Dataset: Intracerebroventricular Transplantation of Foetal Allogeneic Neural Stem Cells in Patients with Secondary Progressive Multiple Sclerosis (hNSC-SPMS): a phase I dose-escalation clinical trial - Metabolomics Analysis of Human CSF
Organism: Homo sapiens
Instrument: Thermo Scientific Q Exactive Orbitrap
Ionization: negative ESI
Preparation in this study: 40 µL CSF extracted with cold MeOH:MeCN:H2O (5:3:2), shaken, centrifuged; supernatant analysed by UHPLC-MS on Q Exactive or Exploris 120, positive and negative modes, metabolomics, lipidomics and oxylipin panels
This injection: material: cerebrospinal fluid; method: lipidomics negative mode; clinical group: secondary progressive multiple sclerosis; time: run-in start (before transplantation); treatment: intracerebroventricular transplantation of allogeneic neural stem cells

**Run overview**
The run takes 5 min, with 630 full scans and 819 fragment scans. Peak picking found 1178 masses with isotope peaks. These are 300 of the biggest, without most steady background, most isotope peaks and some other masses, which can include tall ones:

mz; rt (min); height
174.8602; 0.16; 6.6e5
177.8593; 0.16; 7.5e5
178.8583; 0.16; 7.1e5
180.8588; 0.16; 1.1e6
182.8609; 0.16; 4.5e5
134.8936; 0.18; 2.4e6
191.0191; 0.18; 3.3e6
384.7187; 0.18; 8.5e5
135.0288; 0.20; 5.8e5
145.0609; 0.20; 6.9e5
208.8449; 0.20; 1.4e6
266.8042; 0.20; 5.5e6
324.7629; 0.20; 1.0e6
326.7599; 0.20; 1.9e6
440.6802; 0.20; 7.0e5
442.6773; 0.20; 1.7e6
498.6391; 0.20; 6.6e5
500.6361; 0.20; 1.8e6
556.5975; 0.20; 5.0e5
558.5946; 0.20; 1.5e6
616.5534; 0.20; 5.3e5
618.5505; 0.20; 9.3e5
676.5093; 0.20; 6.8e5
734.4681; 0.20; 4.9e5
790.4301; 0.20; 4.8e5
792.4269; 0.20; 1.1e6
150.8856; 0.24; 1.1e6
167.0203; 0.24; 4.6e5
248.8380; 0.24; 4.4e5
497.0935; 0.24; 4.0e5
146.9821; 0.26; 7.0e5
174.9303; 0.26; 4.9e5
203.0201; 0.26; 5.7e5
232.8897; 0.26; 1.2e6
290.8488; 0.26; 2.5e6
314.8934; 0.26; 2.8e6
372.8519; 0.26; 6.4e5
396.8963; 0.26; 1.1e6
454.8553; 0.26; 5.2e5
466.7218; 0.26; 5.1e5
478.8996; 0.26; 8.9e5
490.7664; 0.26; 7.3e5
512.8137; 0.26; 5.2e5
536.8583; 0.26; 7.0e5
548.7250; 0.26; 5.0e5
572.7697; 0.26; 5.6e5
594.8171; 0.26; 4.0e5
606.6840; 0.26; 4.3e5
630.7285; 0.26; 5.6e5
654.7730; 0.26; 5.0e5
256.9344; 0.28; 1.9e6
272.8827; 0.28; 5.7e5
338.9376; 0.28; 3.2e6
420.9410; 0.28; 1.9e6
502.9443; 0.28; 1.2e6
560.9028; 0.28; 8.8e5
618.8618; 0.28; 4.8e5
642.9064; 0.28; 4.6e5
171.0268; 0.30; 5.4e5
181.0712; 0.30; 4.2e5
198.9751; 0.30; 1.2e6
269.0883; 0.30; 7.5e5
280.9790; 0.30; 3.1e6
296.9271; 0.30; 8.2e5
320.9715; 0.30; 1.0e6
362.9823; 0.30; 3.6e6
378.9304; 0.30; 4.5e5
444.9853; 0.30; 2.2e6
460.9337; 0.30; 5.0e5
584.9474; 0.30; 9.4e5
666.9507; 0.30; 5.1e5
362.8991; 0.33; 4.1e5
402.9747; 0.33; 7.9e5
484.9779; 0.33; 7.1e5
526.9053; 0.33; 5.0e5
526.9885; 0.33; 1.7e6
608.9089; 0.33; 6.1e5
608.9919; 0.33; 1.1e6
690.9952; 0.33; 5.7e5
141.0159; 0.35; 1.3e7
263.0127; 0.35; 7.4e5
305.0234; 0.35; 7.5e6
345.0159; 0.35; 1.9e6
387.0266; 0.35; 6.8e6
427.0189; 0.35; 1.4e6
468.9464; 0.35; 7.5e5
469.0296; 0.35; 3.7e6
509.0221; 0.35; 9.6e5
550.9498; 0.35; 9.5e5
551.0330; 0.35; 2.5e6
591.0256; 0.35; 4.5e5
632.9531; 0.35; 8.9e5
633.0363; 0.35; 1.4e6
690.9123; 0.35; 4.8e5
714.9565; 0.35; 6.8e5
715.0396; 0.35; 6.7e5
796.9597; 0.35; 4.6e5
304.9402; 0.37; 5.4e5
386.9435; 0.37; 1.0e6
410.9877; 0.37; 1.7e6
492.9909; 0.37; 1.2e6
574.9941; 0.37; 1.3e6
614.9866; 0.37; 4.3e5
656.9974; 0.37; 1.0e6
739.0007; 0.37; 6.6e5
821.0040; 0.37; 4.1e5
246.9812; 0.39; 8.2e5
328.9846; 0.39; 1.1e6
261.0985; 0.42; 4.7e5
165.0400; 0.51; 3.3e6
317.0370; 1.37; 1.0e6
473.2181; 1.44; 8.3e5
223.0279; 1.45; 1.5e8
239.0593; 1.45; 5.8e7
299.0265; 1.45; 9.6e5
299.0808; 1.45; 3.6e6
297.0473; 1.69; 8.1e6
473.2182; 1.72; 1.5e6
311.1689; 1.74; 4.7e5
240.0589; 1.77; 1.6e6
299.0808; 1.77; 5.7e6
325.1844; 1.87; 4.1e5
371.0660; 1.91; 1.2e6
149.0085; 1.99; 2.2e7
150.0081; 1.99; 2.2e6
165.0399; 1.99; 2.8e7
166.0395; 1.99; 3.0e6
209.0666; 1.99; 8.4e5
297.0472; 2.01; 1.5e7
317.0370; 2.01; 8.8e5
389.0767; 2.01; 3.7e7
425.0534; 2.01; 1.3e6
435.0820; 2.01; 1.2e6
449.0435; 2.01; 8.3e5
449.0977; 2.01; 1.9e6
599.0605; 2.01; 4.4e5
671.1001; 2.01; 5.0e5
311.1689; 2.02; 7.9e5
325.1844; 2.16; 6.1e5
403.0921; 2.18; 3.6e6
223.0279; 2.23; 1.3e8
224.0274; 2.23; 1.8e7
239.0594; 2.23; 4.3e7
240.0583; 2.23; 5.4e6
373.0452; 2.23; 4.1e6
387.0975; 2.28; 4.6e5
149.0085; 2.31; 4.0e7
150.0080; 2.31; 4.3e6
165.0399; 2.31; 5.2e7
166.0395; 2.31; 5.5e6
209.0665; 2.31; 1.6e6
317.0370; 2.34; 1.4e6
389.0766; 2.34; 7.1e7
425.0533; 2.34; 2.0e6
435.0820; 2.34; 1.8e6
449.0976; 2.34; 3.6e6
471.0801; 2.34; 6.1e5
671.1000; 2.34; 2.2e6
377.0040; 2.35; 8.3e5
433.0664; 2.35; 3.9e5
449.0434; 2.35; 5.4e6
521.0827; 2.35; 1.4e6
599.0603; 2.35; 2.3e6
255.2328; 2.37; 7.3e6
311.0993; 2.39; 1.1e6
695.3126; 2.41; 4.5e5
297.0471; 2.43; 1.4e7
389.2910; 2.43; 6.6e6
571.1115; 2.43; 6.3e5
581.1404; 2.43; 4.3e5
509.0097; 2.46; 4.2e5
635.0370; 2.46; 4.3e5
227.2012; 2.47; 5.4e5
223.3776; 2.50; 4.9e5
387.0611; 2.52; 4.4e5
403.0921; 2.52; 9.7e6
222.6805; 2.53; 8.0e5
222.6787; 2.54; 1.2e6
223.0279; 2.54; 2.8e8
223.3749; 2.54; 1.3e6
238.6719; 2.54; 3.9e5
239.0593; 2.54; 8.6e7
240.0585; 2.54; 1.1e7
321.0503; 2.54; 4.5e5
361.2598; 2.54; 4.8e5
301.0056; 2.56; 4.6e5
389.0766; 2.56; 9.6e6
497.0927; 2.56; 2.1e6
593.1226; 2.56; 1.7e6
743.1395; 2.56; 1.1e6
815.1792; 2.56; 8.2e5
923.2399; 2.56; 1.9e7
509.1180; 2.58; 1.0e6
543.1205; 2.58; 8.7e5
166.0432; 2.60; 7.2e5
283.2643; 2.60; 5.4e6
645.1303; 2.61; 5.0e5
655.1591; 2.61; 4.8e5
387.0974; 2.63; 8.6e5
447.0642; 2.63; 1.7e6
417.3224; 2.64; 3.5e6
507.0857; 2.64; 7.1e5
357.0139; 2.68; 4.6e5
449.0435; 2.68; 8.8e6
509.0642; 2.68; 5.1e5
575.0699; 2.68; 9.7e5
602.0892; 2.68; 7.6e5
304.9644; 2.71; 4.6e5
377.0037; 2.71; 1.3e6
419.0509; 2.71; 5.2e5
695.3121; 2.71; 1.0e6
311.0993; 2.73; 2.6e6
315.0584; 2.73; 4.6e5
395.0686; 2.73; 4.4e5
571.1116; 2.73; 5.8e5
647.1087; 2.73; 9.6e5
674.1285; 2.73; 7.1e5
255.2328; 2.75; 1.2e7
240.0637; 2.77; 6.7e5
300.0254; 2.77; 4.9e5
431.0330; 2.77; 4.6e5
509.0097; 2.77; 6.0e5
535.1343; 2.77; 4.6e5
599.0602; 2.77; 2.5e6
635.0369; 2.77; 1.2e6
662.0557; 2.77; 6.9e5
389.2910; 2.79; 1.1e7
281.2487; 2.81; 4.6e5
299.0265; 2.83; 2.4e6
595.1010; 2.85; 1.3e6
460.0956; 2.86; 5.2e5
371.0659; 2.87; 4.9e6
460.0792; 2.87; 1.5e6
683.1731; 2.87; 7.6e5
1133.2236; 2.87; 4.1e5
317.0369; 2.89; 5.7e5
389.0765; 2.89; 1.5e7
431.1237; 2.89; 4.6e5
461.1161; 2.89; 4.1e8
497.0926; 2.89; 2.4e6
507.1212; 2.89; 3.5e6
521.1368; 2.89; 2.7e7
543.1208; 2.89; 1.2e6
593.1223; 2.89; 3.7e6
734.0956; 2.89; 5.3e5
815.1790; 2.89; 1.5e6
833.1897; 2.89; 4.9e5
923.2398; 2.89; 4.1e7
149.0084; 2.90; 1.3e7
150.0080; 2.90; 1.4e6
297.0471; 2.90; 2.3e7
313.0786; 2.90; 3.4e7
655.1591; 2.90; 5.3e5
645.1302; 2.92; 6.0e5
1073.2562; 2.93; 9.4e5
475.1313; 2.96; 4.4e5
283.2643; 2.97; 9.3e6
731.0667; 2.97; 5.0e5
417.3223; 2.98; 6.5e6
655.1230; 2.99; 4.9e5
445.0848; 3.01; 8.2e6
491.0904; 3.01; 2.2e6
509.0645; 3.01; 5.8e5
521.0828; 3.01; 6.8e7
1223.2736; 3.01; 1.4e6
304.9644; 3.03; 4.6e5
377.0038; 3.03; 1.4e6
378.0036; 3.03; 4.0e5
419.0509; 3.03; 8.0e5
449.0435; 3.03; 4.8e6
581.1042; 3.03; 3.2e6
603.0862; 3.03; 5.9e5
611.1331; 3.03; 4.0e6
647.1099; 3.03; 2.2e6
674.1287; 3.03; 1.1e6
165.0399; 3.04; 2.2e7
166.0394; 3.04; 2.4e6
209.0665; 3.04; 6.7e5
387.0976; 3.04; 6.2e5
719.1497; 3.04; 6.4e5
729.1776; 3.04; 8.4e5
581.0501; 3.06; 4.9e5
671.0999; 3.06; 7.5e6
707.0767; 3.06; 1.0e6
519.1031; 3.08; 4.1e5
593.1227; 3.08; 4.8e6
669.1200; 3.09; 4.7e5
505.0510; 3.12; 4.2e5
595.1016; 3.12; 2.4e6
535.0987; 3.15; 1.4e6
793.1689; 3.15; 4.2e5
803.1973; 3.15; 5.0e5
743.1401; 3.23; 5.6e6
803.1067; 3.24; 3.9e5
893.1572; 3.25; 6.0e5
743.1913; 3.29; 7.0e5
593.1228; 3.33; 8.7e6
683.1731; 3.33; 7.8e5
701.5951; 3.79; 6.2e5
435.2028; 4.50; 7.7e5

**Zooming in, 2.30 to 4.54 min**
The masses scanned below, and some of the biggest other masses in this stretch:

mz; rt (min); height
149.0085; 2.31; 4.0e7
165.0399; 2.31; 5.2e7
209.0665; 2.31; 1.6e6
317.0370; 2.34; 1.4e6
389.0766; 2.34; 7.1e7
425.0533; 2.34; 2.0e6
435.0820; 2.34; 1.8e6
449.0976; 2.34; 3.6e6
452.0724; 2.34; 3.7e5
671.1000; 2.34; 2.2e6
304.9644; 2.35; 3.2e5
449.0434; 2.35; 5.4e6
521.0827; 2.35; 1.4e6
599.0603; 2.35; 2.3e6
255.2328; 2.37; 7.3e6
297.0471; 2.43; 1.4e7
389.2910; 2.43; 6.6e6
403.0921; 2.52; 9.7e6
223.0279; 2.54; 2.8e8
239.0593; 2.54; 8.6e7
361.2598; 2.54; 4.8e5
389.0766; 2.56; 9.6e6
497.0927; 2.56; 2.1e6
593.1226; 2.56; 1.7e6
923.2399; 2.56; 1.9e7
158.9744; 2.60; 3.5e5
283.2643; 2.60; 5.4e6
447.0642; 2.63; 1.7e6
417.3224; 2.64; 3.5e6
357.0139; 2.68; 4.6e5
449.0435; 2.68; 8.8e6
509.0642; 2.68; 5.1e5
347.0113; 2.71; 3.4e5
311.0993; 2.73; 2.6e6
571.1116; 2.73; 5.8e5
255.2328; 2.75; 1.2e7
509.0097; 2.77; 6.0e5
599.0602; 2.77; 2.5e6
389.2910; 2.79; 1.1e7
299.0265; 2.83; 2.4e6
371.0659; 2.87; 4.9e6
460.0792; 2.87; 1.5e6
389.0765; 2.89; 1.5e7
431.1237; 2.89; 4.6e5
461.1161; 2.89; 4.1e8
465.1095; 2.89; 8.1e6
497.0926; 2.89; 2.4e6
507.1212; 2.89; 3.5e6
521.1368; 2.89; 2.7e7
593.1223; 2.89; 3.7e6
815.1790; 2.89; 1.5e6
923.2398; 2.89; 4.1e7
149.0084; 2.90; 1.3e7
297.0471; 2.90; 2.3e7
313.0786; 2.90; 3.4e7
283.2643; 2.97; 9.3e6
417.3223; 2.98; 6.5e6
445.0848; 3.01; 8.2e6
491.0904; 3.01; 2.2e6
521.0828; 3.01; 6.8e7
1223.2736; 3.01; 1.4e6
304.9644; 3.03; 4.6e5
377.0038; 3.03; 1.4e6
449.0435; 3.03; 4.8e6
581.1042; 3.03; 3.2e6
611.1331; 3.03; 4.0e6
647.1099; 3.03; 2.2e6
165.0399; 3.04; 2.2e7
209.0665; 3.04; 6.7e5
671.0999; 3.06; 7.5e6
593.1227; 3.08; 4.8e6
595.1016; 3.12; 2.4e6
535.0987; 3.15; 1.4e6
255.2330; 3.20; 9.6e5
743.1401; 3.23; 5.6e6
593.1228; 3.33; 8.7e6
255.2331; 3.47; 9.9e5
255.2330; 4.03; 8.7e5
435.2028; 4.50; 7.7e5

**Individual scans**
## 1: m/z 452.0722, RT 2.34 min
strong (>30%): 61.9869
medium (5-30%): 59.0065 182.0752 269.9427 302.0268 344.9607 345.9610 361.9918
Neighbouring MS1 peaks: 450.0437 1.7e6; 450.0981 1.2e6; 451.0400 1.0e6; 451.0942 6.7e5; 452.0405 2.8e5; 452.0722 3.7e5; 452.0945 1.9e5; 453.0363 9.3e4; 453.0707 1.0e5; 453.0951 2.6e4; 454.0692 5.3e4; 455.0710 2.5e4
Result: Likely inorganic or metal-containing ion. The spectrum may be mixed.

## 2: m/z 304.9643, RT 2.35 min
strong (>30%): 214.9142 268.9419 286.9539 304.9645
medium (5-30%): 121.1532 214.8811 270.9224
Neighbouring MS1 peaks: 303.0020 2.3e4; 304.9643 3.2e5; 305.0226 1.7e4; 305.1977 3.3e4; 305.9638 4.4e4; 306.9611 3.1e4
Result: Likely inorganic or metal-containing ion.

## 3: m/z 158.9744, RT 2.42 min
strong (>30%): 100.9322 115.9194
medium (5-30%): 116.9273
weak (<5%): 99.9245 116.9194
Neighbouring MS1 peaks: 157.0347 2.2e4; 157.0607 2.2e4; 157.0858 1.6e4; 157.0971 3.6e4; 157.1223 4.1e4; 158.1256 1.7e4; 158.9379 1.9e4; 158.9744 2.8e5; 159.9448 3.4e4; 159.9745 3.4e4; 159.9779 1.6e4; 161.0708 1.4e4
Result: Likely inorganic or metal-containing ion.

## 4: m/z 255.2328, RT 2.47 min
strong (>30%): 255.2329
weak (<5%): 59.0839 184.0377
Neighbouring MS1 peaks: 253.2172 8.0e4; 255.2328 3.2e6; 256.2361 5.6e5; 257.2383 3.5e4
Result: The ion is C16H31O2-. This scan alone may not settle the call.

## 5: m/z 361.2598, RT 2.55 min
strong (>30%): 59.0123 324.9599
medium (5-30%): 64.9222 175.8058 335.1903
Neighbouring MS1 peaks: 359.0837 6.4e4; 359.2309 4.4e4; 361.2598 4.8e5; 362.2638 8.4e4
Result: Best ion formula, uncertain: C19H37O6-. This scan alone may not settle the call. Some main peaks are unassigned, so the spectrum may be mixed.

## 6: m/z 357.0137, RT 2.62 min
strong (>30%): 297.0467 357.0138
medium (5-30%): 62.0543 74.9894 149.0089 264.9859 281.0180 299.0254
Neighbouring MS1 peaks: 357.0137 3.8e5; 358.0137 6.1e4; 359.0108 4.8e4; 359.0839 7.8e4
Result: Candidate ion formulas, none certain: C10H13O12S- 0.35. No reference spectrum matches.

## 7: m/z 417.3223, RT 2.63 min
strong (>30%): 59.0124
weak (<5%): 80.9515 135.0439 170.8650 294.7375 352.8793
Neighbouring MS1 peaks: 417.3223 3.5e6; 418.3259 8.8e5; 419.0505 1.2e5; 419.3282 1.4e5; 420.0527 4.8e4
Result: Best ion formula, uncertain: C23H45O6-.

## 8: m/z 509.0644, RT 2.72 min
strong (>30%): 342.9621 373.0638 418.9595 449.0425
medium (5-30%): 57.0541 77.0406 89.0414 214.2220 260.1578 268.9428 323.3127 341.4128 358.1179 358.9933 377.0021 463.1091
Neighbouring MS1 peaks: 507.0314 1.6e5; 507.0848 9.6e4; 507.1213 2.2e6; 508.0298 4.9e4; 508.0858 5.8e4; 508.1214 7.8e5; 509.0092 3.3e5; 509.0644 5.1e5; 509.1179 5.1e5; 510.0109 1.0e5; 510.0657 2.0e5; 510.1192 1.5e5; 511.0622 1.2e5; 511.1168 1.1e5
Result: Mass differences fit C2H4O2 to 449.0425. Small ions: 77.0406 C6H5-. No confident formula. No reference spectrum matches. The spectrum may be mixed.

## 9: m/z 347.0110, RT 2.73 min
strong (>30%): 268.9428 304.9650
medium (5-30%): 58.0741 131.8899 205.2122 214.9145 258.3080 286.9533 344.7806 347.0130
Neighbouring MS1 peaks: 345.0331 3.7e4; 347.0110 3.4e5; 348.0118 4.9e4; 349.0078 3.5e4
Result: Likely inorganic or metal-containing ion.

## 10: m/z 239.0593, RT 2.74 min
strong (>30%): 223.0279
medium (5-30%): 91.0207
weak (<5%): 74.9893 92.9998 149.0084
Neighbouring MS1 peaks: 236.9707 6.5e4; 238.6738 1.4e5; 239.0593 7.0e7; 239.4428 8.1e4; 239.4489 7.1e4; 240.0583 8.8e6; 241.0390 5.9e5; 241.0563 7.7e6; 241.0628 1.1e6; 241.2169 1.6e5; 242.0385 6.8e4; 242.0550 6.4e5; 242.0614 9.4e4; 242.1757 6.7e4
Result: Candidate ion formulas, none certain: C11H12ClN2O2- 0.82. If right, neutral C11H13ClN2O2, [M-H]-. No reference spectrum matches.

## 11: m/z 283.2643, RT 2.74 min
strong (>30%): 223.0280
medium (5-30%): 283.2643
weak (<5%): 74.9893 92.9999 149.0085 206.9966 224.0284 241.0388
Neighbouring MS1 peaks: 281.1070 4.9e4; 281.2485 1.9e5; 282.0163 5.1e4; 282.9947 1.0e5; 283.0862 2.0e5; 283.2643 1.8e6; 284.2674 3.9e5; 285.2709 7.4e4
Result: Best ion formula, uncertain: C18H35O2-. Some main peaks are unassigned, so the spectrum may be mixed.

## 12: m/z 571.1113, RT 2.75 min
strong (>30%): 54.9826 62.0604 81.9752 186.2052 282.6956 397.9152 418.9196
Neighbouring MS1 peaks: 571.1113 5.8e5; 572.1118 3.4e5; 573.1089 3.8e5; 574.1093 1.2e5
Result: Likely inorganic or metal-containing ion.

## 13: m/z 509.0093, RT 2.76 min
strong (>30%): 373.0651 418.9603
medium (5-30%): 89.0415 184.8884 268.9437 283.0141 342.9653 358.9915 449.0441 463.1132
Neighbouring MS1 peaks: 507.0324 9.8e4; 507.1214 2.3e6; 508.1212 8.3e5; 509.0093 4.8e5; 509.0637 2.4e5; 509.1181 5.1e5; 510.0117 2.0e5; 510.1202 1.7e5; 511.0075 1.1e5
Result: No confident formula. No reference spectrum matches. The spectrum may be mixed.

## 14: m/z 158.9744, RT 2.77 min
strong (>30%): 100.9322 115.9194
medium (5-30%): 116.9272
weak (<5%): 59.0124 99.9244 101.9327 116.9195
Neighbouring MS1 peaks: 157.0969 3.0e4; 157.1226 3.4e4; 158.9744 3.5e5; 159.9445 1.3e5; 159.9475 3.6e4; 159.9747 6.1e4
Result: Likely inorganic or metal-containing ion.

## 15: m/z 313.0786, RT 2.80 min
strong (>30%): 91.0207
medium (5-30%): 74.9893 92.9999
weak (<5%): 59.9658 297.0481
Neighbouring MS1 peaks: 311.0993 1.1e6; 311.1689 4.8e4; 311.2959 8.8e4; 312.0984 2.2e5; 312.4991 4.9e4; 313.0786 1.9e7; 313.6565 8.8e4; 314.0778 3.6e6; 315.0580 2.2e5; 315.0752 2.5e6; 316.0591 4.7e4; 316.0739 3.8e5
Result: Candidate ion formulas, none certain: C14H18ClN2O2S- 0.13. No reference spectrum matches.

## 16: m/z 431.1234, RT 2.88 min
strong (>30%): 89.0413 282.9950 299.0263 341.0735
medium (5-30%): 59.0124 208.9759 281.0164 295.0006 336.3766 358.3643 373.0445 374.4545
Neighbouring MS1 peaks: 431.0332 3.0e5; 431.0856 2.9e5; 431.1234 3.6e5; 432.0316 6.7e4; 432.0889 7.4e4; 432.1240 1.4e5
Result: Likely metal adduct ion. The spectrum may be mixed.

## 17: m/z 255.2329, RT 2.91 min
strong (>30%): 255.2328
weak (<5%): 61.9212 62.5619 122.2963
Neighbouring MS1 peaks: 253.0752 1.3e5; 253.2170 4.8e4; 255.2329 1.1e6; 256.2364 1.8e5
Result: Best ion formula, uncertain: C16H31O2-. This scan alone may not settle the call.

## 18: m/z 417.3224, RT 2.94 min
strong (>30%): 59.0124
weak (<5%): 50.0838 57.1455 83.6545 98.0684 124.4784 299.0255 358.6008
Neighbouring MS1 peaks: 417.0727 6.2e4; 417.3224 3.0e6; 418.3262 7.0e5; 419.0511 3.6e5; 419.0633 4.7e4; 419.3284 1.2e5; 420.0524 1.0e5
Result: Best ion formula, uncertain: C23H45O6-.

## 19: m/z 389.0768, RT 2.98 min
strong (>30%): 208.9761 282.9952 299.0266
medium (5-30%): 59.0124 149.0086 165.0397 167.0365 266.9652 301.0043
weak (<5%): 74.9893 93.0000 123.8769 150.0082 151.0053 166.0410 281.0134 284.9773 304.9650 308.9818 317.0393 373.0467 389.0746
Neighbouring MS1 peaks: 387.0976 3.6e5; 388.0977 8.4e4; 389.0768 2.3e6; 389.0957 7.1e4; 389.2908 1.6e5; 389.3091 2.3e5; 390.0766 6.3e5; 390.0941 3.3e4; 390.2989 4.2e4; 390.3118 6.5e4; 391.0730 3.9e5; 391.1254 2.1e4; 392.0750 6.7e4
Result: Candidate ion formulas, none certain: C13H17N4O8S- 0.26. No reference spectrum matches.

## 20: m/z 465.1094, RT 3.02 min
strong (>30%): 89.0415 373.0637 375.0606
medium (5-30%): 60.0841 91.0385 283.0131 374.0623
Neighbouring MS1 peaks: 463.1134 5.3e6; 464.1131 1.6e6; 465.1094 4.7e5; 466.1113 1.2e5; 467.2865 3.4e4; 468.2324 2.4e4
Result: No confident formula. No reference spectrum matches.

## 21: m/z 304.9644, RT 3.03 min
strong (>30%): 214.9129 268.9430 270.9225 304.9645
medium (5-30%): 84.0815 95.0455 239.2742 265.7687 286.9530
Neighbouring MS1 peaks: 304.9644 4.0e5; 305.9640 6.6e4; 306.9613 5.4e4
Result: Likely inorganic or metal-containing ion.

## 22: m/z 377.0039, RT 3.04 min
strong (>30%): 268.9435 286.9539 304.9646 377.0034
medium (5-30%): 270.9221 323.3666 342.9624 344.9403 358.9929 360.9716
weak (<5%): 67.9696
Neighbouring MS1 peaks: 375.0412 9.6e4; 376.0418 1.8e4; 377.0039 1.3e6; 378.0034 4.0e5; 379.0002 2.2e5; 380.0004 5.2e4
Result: Likely inorganic or metal-containing ion.

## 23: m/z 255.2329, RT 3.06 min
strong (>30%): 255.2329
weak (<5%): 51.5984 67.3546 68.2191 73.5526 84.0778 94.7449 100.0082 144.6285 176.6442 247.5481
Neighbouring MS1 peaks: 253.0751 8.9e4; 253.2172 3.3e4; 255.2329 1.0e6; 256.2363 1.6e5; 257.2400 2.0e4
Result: Best ion formula, uncertain: C16H31O2-. This scan alone may not settle the call.

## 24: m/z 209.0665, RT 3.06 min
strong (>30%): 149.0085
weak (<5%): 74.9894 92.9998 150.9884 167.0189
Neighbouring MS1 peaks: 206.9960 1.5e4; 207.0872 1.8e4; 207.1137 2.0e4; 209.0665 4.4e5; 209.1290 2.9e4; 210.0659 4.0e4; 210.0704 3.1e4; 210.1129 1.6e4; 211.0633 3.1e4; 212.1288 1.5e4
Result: Candidate ion formulas, none certain: C6H8F3N4O- 0.72. If right, neutral C6H9F3N4O, [M-H]-. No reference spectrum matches.

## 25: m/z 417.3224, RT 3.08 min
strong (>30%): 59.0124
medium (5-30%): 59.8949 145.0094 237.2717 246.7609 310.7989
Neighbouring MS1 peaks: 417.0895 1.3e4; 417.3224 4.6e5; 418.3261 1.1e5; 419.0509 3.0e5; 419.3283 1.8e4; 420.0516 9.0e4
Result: Best ion formula, uncertain: C23H45O6-. This scan alone may not settle the call.

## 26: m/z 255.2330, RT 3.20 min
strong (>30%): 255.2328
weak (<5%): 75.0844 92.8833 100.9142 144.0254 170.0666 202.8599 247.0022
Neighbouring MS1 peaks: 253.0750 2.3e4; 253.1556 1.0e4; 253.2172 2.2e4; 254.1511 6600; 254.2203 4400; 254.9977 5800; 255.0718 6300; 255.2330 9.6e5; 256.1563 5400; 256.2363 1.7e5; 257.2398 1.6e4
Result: Best ion formula, uncertain: C16H31O2-.

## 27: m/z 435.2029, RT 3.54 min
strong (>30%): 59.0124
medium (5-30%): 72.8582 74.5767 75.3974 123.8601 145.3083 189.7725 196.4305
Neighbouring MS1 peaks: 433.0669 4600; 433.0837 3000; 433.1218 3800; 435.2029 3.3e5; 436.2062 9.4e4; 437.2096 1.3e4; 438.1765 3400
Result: Best ion formula, uncertain: C23H31O8-.

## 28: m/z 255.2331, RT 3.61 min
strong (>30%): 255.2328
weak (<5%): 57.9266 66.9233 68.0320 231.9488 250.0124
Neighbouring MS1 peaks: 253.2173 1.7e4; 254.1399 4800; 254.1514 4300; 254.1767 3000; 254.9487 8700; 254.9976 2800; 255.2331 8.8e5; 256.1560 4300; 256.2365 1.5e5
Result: Best ion formula, uncertain: C16H31O2-.

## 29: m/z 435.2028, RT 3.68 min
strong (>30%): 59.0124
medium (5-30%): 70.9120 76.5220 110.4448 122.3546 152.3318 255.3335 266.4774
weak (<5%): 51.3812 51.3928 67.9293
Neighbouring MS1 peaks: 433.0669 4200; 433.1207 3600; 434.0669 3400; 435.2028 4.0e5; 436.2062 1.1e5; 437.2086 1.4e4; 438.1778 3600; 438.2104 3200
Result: Best ion formula, uncertain: C23H31O8-.

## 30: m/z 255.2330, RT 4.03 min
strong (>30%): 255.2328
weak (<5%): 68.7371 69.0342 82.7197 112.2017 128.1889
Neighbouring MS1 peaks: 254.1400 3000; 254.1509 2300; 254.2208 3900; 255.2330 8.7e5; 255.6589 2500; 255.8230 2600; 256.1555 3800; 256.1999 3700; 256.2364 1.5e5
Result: Best ion formula, uncertain: C16H31O2-. This scan alone may not settle the call.

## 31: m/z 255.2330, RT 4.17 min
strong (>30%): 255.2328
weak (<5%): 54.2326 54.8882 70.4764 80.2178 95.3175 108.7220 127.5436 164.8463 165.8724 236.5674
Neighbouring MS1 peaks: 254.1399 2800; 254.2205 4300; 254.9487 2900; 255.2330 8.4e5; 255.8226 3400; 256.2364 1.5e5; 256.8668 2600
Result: Best ion formula, uncertain: C16H31O2-. This scan alone may not settle the call.

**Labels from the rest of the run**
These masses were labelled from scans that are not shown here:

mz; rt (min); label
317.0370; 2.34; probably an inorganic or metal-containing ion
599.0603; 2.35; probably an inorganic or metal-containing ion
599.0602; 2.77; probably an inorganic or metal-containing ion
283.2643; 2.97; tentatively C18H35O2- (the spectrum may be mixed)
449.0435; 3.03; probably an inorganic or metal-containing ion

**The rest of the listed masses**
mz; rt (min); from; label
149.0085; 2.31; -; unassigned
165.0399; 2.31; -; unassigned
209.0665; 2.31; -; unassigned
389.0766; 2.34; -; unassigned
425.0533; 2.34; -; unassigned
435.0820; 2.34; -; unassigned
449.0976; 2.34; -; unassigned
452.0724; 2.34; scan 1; probably an inorganic or metal-containing ion
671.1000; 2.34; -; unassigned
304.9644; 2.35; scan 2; probably an inorganic or metal-containing ion
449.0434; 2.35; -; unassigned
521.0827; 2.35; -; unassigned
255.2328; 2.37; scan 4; probably C16H31O2-
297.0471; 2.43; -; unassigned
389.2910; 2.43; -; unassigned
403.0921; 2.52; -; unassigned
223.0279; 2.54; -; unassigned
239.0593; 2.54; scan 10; unassigned
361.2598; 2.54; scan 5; tentatively C19H37O6- (the spectrum may be mixed)
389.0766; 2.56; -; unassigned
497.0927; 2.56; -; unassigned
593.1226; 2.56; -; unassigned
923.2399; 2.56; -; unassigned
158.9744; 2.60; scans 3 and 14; probably an inorganic or metal-containing ion
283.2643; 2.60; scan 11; tentatively C18H35O2- (the spectrum may be mixed)
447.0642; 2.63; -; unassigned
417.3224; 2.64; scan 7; tentatively C23H45O6-
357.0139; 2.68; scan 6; unassigned
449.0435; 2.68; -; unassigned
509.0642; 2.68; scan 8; unassigned
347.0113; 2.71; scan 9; probably an inorganic or metal-containing ion
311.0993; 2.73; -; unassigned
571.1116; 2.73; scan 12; probably an inorganic or metal-containing ion
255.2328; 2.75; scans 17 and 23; tentatively C16H31O2-
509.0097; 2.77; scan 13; unassigned
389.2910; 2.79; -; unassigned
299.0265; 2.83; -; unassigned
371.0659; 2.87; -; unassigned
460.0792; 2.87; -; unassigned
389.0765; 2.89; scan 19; unassigned
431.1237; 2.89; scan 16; probably a metal adduct ion
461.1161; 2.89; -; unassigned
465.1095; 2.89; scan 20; unassigned
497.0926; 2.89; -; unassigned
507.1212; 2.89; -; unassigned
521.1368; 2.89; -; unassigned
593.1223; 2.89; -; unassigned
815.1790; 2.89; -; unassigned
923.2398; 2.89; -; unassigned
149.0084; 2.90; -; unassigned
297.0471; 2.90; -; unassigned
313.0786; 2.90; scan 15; unassigned
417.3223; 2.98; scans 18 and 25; tentatively C23H45O6-
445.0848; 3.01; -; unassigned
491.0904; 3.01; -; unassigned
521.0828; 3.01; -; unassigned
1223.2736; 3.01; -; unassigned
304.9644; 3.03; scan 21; probably an inorganic or metal-containing ion
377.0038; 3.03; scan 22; probably an inorganic or metal-containing ion
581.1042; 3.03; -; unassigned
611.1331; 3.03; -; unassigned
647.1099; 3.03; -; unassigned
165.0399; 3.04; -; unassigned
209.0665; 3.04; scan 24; unassigned
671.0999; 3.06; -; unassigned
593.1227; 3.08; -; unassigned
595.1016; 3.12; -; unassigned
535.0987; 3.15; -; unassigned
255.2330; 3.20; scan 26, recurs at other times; tentatively C16H31O2- (perhaps background, or a peak's tail)
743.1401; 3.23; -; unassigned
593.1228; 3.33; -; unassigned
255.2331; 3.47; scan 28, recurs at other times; tentatively C16H31O2- (perhaps background, or a peak's tail)
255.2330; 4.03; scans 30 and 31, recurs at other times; tentatively C16H31O2- (perhaps background, or a peak's tail)
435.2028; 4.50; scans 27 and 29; tentatively C23H31O8-